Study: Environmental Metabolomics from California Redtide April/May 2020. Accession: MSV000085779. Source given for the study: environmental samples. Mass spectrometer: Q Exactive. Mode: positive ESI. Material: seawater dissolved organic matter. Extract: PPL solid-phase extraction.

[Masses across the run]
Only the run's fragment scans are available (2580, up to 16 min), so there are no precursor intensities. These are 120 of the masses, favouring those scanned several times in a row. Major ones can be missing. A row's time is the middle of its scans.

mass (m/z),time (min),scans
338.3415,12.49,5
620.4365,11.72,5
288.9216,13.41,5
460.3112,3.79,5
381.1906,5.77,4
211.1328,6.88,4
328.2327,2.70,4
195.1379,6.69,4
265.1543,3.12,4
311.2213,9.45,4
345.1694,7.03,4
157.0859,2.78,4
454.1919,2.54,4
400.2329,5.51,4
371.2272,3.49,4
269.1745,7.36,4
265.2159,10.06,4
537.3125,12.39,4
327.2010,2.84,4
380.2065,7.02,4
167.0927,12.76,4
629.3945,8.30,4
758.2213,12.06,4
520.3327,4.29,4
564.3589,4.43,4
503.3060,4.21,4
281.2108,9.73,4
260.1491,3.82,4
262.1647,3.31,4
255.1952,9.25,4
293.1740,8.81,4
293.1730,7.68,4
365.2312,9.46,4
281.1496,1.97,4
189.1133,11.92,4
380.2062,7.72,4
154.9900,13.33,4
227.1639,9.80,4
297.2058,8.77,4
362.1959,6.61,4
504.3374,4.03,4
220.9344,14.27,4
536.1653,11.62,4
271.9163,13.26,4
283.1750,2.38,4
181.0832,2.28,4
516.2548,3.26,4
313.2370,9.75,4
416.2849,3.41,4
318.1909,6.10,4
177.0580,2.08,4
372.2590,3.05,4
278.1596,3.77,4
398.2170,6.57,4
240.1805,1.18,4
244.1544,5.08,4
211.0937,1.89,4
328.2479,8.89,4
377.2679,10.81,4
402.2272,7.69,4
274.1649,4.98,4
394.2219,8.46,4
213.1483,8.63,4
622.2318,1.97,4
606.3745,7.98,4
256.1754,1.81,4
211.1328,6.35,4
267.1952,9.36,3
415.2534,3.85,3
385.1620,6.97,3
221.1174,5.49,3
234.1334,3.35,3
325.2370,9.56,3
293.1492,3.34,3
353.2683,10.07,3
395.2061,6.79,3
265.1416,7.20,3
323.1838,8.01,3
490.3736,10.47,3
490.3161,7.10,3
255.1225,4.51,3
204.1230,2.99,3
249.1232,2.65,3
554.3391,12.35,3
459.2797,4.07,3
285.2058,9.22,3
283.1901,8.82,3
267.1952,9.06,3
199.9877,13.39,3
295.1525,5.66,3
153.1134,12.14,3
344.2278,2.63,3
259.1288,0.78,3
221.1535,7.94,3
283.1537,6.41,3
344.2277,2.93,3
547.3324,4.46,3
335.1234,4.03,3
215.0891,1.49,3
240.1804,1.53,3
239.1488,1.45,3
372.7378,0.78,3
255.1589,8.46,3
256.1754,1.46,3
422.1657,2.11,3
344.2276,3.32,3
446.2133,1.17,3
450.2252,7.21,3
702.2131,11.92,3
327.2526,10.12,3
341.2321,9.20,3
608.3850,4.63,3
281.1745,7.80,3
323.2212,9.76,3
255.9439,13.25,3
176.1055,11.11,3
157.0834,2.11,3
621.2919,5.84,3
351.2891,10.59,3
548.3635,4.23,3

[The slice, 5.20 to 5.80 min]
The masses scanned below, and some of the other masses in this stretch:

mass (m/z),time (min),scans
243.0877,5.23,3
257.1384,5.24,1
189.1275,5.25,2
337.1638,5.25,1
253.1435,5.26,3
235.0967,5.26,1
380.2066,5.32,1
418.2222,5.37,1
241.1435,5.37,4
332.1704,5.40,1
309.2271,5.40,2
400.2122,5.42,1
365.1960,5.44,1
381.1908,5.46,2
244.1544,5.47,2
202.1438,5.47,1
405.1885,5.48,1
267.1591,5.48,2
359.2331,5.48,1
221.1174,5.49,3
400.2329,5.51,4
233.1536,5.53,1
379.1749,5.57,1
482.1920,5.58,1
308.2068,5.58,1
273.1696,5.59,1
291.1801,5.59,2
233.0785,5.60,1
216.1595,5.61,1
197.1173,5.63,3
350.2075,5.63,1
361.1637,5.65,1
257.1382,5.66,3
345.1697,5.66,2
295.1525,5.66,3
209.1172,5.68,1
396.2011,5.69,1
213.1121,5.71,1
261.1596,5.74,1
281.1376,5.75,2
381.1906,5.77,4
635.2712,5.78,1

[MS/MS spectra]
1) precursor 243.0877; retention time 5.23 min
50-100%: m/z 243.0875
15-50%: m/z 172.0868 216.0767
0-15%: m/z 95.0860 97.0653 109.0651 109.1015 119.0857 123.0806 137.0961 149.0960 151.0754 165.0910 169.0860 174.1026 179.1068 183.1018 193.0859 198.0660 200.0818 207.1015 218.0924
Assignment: Likely lumichrome, Cc1cc2nc3[nH]c(=O)[nH]c(=O)c3nc2cc1C or a close isomer (C12H10N4O2, [M+H]+). Confidence 0.89. Class: Pteridines and derivatives.
Candidates for C12H10N4O2 [M+H]+, with the chance of each:
  lumichrome, Cc1cc2nc3[nH]c(=O)[nH]c(=O)c3nc2cc1C: 0.37
  8,9-dimethyl-1H-pyrimido[5,4-c]cinnoline-2,4-dione, Cc1cc2nnc3c(=O)[nH]c(=O)[nH]c3c2cc1C: 0.07
  something else: 0.56
Annotated peaks:
  243.0875 C12H11N4O2+ (precursor)
  216.0767 C11H10N3O2+ loss of HCN
  200.0818 C11H10N3O+ loss of HNCO
  198.0660 C11H8N3O+ loss of CH3NO
  172.0868 C10H10N3+ loss of C2HNO2
  119.0857 C9H11+

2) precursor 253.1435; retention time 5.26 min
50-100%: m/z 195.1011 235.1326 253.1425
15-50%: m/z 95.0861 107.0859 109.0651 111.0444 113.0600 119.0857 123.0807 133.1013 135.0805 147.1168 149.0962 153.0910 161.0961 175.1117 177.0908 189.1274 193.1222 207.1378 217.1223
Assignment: Mass differences fit H2O to 235.1326, 2 H2O to 217.1223, C2H4O2 to 193.1222, C6H10O4 to 107.0859. Fragments with one fitting formula: 161.0961 C11H13O+, 149.0962 C10H13O+, 147.1168 C11H15+, 119.0857 C9H11+, 113.0600 C6H9O2+, 111.0444 C6H7O2+, 109.0651 C7H9O+, 107.0859 C8H11+, 95.0861 C7H11+.

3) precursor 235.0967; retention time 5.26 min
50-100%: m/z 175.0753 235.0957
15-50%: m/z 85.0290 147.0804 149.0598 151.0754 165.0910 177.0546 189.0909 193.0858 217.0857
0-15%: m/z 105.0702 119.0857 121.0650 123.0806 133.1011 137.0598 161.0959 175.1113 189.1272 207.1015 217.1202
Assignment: Composition C13H15O4+; not identified further. Confidence 1.00.
Annotated peaks:
  235.0957 C13H15O4+ (precursor)
  217.0857 C13H13O3+ loss of H2O
  207.1015 C12H15O3+ loss of CO
  193.0858 C11H13O3+ loss of C2H2O
  189.0909 C12H13O2+ loss of CH2O2
  177.0546 C10H9O3+ loss of C3H6O
  175.0753 C11H11O2+ loss of C2H4O2
  165.0910 C10H13O2+ loss of C3H2O2
  161.0959 C11H13O+ loss of C2H2O3
  151.0754 C9H11O2+ loss of C4H4O2
  149.0598 C9H9O2+ loss of C4H6O2
  147.0804 C10H11O+ loss of C3H4O3
  137.0598 C8H9O2+ loss of C5H6O2
  121.0650 C8H9O+
  119.0857 C9H11+
  105.0702 C8H9+
  85.0290 C4H5O2+

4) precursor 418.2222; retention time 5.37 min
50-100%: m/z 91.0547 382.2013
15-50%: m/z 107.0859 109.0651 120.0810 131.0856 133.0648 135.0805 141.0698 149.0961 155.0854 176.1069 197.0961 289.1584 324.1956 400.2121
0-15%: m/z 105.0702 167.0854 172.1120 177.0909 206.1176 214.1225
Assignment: Composition C23H32NO6+; not identified further. Confidence 0.99.
Annotated peaks:
  400.2121 C23H30NO5+ loss of H2O
  382.2013 C23H28NO4+ loss of 2 H2O
  324.1956 C21H26NO2+ loss of C2H6O4
  214.1225 C14H16NO+
  206.1176 C12H16NO2+
  197.0961 C14H13O+
  177.0909 C11H13O2+
  176.1069 C11H14NO+
  172.1120 C12H14N+
  167.0854 C13H11+
  155.0854 C12H11+
  149.0961 C10H13O+
  141.0698 C11H9+
  133.0648 C9H9O+
  131.0856 C10H11+
  120.0810 C8H10N+
  109.0651 C7H9O+
  107.0859 C8H11+
  105.0702 C8H9+
  91.0547 C7H7+

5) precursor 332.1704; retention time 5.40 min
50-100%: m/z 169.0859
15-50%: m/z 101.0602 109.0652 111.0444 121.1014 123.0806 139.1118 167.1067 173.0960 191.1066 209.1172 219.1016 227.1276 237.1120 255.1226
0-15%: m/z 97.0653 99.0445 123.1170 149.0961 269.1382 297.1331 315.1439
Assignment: Likely formula C15H22O7 ([M+NH4]+, ion C15H26NO7+). Confidence 0.93.
Annotated peaks:
  315.1439 C15H23O7+ loss of NH3
  297.1331 C15H21O6+ loss of H2O + NH3
  269.1382 C14H21O5+ loss of CH5NO2
  255.1226 C13H19O5+ loss of C2H7NO2
  237.1120 C13H17O4+
  227.1276 C12H19O4+
  219.1016 C13H15O3+
  209.1172 C12H17O3+
  191.1066 C12H15O2+
  173.0960 C12H13O+
  169.0859 C9H13O3+
  167.1067 C10H15O2+
  149.0961 C10H13O+
  139.1118 C9H15O+
  123.1170 C9H15+
  111.0444 C6H7O2+
  109.0652 C7H9O+
  101.0602 C5H9O2+
  99.0445 C5H7O2+
  97.0653 C6H9O+

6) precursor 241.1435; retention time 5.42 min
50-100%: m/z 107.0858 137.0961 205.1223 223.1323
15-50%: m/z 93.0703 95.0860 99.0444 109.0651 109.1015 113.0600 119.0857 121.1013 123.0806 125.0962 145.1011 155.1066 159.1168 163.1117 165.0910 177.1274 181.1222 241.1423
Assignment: Likely formula C13H20O4 ([M+H]+, ion C13H21O4+). Confidence 0.77.
Annotated peaks:
  241.1423 C13H21O4+ (precursor)
  205.1223 C13H17O2+ loss of 2 H2O
  181.1222 C11H17O2+ loss of C2H4O2
  177.1274 C12H17O+ loss of CH2O2 + H2O
  165.0910 C10H13O2+ loss of C3H8O2
  163.1117 C11H15O+ loss of C2H6O3
  159.1168 C12H15+
  155.1066 C9H15O2+ loss of C4H6O2
  125.0962 C8H13O+
  119.0857 C9H11+
  113.0600 C6H9O2+
  109.1015 C8H13+
  109.0651 C7H9O+
  107.0858 C8H11+
  99.0444 C5H7O2+
  95.0860 C7H11+
  93.0703 C7H9+

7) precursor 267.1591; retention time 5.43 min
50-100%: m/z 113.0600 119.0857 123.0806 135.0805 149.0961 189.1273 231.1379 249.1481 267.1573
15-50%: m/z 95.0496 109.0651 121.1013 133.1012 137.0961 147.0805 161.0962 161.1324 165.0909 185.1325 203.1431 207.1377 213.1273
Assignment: Mass differences fit 2 H2O to 231.1379, 3 H2O to 213.1273, C2H4O2 to 207.1377, CH2O2 + H2O to 203.1431. Fragments with one fitting formula: 161.1324 C12H17+, 149.0961 C10H13O+, 147.0805 C10H11O+, 119.0857 C9H11+, 113.0600 C6H9O2+, 109.0651 C7H9O+, 95.0496 C6H7O+.

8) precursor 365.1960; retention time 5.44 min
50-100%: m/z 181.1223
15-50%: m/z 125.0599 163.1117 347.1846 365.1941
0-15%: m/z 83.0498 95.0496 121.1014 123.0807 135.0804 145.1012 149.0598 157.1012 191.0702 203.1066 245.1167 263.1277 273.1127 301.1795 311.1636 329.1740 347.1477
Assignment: Composition C20H29O6+; not identified further. Confidence 1.00.
Annotated peaks:
  365.1941 C20H29O6+ (precursor)
  263.1277 C15H19O4+
  203.1066 C13H15O2+
  191.0702 C11H11O3+
  181.1223 C11H17O2+
  163.1117 C11H15O+
  157.1012 C12H13+
  149.0598 C9H9O2+
  125.0599 C7H9O2+
  95.0496 C6H7O+
  83.0498 C5H7O+

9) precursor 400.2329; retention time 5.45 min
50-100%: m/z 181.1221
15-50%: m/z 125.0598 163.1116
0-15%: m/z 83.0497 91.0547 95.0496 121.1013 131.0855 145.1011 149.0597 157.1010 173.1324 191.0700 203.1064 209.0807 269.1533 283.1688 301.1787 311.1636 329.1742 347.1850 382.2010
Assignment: Likely formula C20H30O7 ([M+NH4]+, ion C20H34NO7+). This scan alone may not settle the call. Confidence 0.78.
Annotated peaks:
  347.1850 C20H27O5+ loss of 2 H2O + NH3
  181.1221 C11H17O2+
  163.1116 C11H15O+
  125.0598 C7H9O2+

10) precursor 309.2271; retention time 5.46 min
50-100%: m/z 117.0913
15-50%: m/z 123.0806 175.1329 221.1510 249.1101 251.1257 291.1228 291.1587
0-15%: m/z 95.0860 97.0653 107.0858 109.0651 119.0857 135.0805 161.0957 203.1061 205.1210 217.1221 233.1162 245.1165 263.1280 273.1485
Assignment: Tentative composition C15H33O6+. Confidence 0.68.
Candidates for C15H32O6 [M+H]+, with the chance of each:
  PPG (5), CC(O)COC(C)COC(C)COC(C)COC(C)CO: 0.15
  CC(O)COCC(C)OC(C)COCC(C)OC(C)CO: 0.05
  CC(O)COC(C)COCC(C)OCC(C)OCC(C)O: 0.04
  something else: 0.76
Annotated peaks:
  175.1329 C9H19O3+
  161.0957 C11H13O+
  119.0857 C9H11+
  117.0913 C6H13O2+
  109.0651 C7H9O+
  107.0858 C8H11+
  97.0653 C6H9O+
  95.0860 C7H11+

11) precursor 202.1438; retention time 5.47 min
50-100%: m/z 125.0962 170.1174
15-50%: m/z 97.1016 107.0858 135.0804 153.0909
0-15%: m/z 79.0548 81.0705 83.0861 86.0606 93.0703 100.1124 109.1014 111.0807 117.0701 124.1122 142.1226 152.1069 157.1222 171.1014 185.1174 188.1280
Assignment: Composition C10H20NO3+; not identified further. Confidence 1.00. Class: Fatty Acyls.
Annotated peaks:
  171.1014 C9H15O3+ loss of CH5N
  170.1174 C9H16NO2+ loss of CH4O
  153.0909 C9H13O2+
  152.1069 C9H14NO+
  142.1226 C8H16NO+ loss of C2H4O2
  125.0962 C8H13O+ loss of C2H7NO2
  124.1122 C8H14N+ loss of C2H6O3
  107.0858 C8H11+
  97.1016 C7H13+
  93.0703 C7H9+
  83.0861 C6H11+
  79.0548 C6H7+

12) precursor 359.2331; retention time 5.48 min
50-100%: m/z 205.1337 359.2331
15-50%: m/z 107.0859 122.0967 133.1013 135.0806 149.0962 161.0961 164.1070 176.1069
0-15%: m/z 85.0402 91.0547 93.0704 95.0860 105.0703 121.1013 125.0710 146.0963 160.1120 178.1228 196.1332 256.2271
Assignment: Likely formula C21H30N2O3 ([M+H]+, ion C21H31N2O3+). Confidence 0.82.
Annotated peaks:
  359.2331 C21H31N2O3+ (precursor)
  205.1337 C12H17N2O+
  196.1332 C11H18NO2+
  178.1228 C11H16NO+
  176.1069 C11H14NO+
  164.1070 C10H14NO+
  161.0961 C11H13O+
  160.1120 C11H14N+
  149.0962 C10H13O+
  146.0963 C10H12N+
  125.0710 C6H9N2O+
  122.0967 C8H12N+
  107.0859 C8H11+
  105.0703 C8H9+
  95.0860 C7H11+
  93.0704 C7H9+
  91.0547 C7H7+
  85.0402 C3H5N2O+

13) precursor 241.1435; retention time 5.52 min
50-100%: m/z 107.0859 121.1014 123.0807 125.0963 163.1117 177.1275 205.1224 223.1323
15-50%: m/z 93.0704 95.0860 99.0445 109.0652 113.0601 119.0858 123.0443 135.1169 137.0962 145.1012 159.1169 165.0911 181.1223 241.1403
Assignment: Likely formula C13H20O4 ([M+H]+, ion C13H21O4+). Confidence 0.84.
Annotated peaks:
  205.1224 C13H17O2+ loss of 2 H2O
  181.1223 C11H17O2+ loss of C2H4O2
  177.1275 C12H17O+ loss of CH2O2 + H2O
  165.0911 C10H13O2+ loss of C3H8O2
  163.1117 C11H15O+ loss of C2H6O3
  159.1169 C12H15+
  125.0963 C8H13O+
  123.0443 C7H7O2+
  119.0858 C9H11+
  113.0601 C6H9O2+
  109.0652 C7H9O+
  107.0859 C8H11+
  99.0445 C5H7O2+
  95.0860 C7H11+
  93.0704 C7H9+

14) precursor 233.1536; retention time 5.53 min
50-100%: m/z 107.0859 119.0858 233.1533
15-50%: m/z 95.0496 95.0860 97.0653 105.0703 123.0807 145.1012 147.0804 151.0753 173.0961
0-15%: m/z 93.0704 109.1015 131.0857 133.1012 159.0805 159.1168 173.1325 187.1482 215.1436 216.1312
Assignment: Composition C15H21O2+; not identified further. Confidence 1.00.
Annotated peaks:
  233.1533 C15H21O2+ (precursor)
  215.1436 C15H19O+ loss of H2O
  187.1482 C14H19+ loss of CH2O2
  173.1325 C13H17+ loss of C2H4O2
  173.0961 C12H13O+ loss of C3H8O
  159.1168 C12H15+ loss of C3H6O2
  159.0805 C11H11O+ loss of C4H10O
  151.0753 C9H11O2+ loss of C6H10
  147.0804 C10H11O+ loss of C5H10O
  131.0857 C10H11+
  119.0858 C9H11+
  109.1015 C8H13+
  107.0859 C8H11+
  105.0703 C8H9+
  97.0653 C6H9O+
  95.0860 C7H11+
  95.0496 C6H7O+
  93.0704 C7H9+

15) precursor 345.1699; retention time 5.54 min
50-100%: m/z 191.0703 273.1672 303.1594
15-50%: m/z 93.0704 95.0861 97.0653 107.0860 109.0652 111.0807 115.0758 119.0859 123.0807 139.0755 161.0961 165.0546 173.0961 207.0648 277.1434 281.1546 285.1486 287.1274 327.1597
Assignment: Composition C20H25O5+; not identified further. Confidence 1.00.
Annotated peaks:
  327.1597 C20H23O4+ loss of H2O
  303.1594 C18H23O4+ loss of C2H2O
  285.1486 C18H21O3+ loss of C2H4O2
  281.1546 C19H21O2+ loss of CH2O2 + H2O
  277.1434 C16H21O4+ loss of C4H4O
  207.0648 C11H11O4+
  191.0703 C11H11O3+
  173.0961 C12H13O+
  165.0546 C9H9O3+
  161.0961 C11H13O+
  139.0755 C8H11O2+
  119.0859 C9H11+
  115.0758 C6H11O2+
  111.0807 C7H11O+
  109.0652 C7H9O+
  107.0860 C8H11+
  97.0653 C6H9O+
  95.0861 C7H11+
  93.0704 C7H9+

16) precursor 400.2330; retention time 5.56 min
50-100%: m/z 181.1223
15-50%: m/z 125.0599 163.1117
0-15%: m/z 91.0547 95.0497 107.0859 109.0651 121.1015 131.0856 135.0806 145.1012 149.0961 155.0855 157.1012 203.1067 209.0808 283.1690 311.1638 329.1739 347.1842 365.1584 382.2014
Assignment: Likely formula C20H30O7 ([M+NH4]+, ion C20H34NO7+). This scan alone may not settle the call. Confidence 0.75.
Annotated peaks:
  181.1223 C11H17O2+
  163.1117 C11H15O+
  131.0856 C10H11+
  125.0599 C7H9O2+
  91.0547 C7H7+

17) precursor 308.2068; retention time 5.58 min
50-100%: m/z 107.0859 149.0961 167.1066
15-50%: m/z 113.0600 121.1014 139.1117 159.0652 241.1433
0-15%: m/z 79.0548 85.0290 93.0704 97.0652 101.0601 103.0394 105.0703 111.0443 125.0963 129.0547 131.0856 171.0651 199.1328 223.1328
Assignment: Likely formula C14H26O6 ([M+NH4]+, ion C14H30NO6+). Confidence 0.97.
Annotated peaks:
  241.1433 C13H21O4+
  223.1328 C13H19O3+
  199.1328 C11H19O3+
  167.1066 C10H15O2+
  159.0652 C7H11O4+
  149.0961 C10H13O+
  139.1117 C9H15O+
  131.0856 C10H11+
  129.0547 C6H9O3+
  125.0963 C8H13O+
  113.0600 C6H9O2+
  111.0443 C6H7O2+
  107.0859 C8H11+
  105.0703 C8H9+
  103.0394 C4H7O3+
  101.0601 C5H9O2+
  97.0652 C6H9O+
  93.0704 C7H9+
  85.0290 C4H5O2+
  79.0548 C6H7+

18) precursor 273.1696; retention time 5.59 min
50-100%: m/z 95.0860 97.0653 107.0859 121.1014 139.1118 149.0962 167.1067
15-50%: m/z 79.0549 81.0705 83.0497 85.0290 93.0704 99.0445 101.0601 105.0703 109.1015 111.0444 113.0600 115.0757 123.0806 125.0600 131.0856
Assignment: Elutes with scan 17, and together they fit one molecule, C14H26O6, as [M+NH4]+ there and [M+H-H2O]+ here. The ion is then C14H25O5+.
Annotated peaks:
  167.1067 C10H15O2+
  149.0962 C10H13O+
  139.1118 C9H15O+
  131.0856 C10H11+
  125.0600 C7H9O2+
  115.0757 C6H11O2+
  113.0600 C6H9O2+
  111.0444 C6H7O2+
  109.1015 C8H13+
  107.0859 C8H11+
  105.0703 C8H9+
  101.0601 C5H9O2+
  99.0445 C5H7O2+
  97.0653 C6H9O+
  95.0860 C7H11+
  93.0704 C7H9+
  85.0290 C4H5O2+
  83.0497 C5H7O+
  81.0705 C6H9+
  79.0549 C6H7+

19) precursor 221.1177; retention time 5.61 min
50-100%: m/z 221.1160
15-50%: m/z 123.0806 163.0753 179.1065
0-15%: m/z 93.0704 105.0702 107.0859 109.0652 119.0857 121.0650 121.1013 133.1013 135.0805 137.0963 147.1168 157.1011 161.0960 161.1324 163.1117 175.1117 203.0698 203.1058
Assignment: Mass differences fit CH2O2 to 175.1117, C2H4O2 to 161.0960. Fragments with one fitting formula: 163.1117 C11H15O+, 161.1324 C12H17+, 161.0960 C11H13O+, 157.1011 C12H13+, 147.1168 C11H15+, 121.0650 C8H9O+, 119.0857 C9H11+, 109.0652 C7H9O+, 107.0859 C8H11+, 105.0702 C8H9+, 93.0704 C7H9+.

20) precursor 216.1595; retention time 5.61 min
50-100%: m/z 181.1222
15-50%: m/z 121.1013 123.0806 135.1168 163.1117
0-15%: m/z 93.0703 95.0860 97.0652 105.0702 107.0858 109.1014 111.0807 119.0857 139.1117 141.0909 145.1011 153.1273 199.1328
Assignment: Likely formula C11H18O3 ([M+NH4]+, ion C11H22NO3+). Confidence 0.97.
Candidates for C11H18O3 [M+NH4]+, with the chance of each:
  5-(6-oxoheptyl)oxolan-2-one, CC(=O)CCCCCC1CCC(=O)O1: 0.30
  undecane-2,5,10-trione, CC(=O)CCCCC(=O)CCC(C)=O: 0.12
  CC(=O)CCCCC1OC(=O)CC1C (in silico): 0.04
  something else: 0.54
Annotated peaks:
  199.1328 C11H19O3+ loss of NH3
  181.1222 C11H17O2+ loss of H2O + NH3
  163.1117 C11H15O+ loss of 2 H2O + NH3
  153.1273 C10H17O+ loss of CH5NO2
  141.0909 C8H13O2+ loss of C3H9NO
  107.0858 C8H11+
  95.0860 C7H11+

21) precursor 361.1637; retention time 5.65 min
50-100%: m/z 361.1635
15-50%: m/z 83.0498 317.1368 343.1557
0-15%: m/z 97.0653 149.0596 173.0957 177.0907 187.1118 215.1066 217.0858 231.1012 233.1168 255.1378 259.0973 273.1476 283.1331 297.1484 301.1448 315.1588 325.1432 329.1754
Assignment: Composition C20H25O6+; not identified further. Confidence 0.94.
Annotated peaks:
  361.1635 C20H25O6+ (precursor)
  343.1557 C20H23O5+ loss of H2O
  325.1432 C20H21O4+ loss of 2 H2O
  315.1588 C19H23O4+ loss of CH2O2
  301.1448 C18H21O4+ loss of C2H4O2
  297.1484 C19H21O3+ loss of CH2O2 + H2O
  283.1331 C18H19O3+ loss of C2H6O3
  259.0973 C15H15O4+
  255.1378 C17H19O2+
  233.1168 C14H17O3+
  231.1012 C14H15O3+
  217.0858 C13H13O3+
  215.1066 C14H15O2+
  187.1118 C13H15O+
  177.0907 C11H13O2+
  173.0957 C12H13O+
  149.0596 C9H9O2+
  97.0653 C6H9O+
  83.0498 C5H7O+

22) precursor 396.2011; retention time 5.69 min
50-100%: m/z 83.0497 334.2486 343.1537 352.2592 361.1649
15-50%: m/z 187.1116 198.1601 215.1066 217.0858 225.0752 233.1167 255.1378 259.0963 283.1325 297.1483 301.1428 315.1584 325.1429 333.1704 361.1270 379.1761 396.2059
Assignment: Composition C20H30NO7+; not identified further. Confidence 0.91.
Annotated peaks:
  396.2059 C20H30NO7+ (precursor)
  379.1761 C20H27O7+ loss of NH3
  361.1649 C20H25O6+ loss of H2O + NH3
  343.1537 C20H23O5+ loss of 2 H2O + NH3
  333.1704 C19H25O5+ loss of CH5NO2
  297.1483 C19H21O3+
  255.1378 C17H19O2+
  217.0858 C13H13O3+
  215.1066 C14H15O2+
  187.1116 C13H15O+
  83.0497 C5H7O+

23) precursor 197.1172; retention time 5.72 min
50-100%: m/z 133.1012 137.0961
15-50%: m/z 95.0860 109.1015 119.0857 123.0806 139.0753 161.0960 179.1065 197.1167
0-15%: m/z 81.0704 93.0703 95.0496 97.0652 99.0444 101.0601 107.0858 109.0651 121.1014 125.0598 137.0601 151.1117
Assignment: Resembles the [M+H-H2O]+ spectrum of 5-(6-Methyl-6-hydroxyheptyl)furan-2(5H)-one (CC(C)(O)CCCCCC1C=CC(=O)O1, m/z 195.1380); the precursor differs by +O -CH2. Ion formula C11H17O3+. The formula is firmer than the structure.
Annotated peaks:
  197.1167 C11H17O3+ (precursor)
  179.1065 C11H15O2+ loss of H2O
  161.0960 C11H13O+ loss of 2 H2O
  151.1117 C10H15O+ loss of CH2O2
  139.0753 C8H11O2+ loss of C3H6O
  137.0601 C8H9O2+ loss of C3H8O
  125.0598 C7H9O2+ loss of C4H8O
  119.0857 C9H11+ loss of C2H6O3
  109.1015 C8H13+ loss of C3H4O3
  109.0651 C7H9O+ loss of C4H8O2
  107.0858 C8H11+ loss of C3H6O3
  99.0444 C5H7O2+ loss of C6H10O
  97.0652 C6H9O+
  95.0860 C7H11+
  95.0496 C6H7O+
  93.0703 C7H9+
  81.0704 C6H9+

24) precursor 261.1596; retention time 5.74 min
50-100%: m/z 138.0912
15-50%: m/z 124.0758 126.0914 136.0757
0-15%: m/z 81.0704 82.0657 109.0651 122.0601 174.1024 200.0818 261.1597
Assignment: Composition C15H21N2O2+; not identified further. Confidence 1.00.
Annotated peaks:
  261.1597 C15H21N2O2+ (precursor)
  138.0912 C8H12NO+
  136.0757 C8H10NO+
  126.0914 C7H12NO+
  124.0758 C7H10NO+

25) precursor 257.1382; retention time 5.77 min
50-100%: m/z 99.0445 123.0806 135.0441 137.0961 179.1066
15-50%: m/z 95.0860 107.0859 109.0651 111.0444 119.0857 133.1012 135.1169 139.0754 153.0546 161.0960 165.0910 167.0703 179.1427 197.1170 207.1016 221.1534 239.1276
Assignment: Likely formula C13H20O5 ([M+H]+, ion C13H21O5+). Confidence 0.82.
Annotated peaks:
  239.1276 C13H19O4+ loss of H2O
  207.1016 C12H15O3+
  197.1170 C11H17O3+ loss of C2H4O2
  179.1427 C12H19O+ loss of CH2O4
  179.1066 C11H15O2+ loss of C2H6O3
  167.0703 C9H11O3+ loss of C4H10O2
  165.0910 C10H13O2+ loss of C3H8O3
  161.0960 C11H13O+
  153.0546 C8H9O3+
  139.0754 C8H11O2+
  135.0441 C8H7O2+
  119.0857 C9H11+
  111.0444 C6H7O2+
  109.0651 C7H9O+
  107.0859 C8H11+
  99.0445 C5H7O2+
  95.0860 C7H11+

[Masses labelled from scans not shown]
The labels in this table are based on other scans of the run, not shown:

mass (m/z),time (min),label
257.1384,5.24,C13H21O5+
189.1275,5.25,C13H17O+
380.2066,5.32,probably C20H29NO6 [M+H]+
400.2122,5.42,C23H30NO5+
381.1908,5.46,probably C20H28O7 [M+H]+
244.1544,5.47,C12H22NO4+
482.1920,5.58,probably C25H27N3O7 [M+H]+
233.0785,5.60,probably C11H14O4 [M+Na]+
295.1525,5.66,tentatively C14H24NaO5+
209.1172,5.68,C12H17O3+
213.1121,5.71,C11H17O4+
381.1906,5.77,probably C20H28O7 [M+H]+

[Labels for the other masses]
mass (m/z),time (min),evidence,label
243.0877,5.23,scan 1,"likely lumichrome or an isomer, C12H10N4O2 [M+H]+"
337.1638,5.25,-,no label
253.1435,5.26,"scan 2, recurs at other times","no label (perhaps background, or a peak's tail)"
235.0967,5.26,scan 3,C13H15O4+
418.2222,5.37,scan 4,C23H32NO6+
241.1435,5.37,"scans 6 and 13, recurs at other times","probably C13H20O4 [M+H]+ (perhaps background, or a peak's tail)"
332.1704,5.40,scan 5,probably C15H22O7 [M+NH4]+
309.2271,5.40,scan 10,tentatively C15H33O6+
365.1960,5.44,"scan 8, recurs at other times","C20H29O6+ (perhaps background, or a peak's tail)"
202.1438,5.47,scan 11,C10H20NO3+
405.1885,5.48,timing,probably [M+Na]+ of the molecule that gives 400.2329 (C20H30O7)
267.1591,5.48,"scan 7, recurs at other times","no label (perhaps background, or a peak's tail)"
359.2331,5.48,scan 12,probably C21H30N2O3 [M+H]+
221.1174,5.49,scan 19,no label
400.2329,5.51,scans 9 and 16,probably C20H30O7 [M+NH4]+
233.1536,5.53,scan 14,C15H21O2+
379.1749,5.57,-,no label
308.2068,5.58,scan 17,probably C14H26O6 [M+NH4]+
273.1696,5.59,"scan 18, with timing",probably [M+H-H2O]+ of the molecule that gives 308.2068 (C14H26O6)
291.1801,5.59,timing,probably [M+H]+ of the molecule that gives 308.2068 (C14H26O6)
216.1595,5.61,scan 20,probably C11H18O3 [M+NH4]+
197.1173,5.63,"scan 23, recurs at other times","C11H17O3+ (perhaps background, or a peak's tail)"
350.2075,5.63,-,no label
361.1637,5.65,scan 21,C20H25O6+
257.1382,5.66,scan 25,probably C13H20O5 [M+H]+
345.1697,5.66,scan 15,C20H25O5+
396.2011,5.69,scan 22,C20H30NO7+
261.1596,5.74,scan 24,C15H21N2O2+
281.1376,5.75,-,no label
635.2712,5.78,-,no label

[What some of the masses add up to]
- At 5.51 min, 2 masses probably come from one molecule, C20H30O7: 400.2329 [M+NH4]+ and 405.1885 [M+Na]+.
- At 5.58 min, 3 masses probably come from one molecule, C14H26O6: 308.2068 [M+NH4]+, 291.1801 [M+H]+ and 273.1696 [M+H-H2O]+.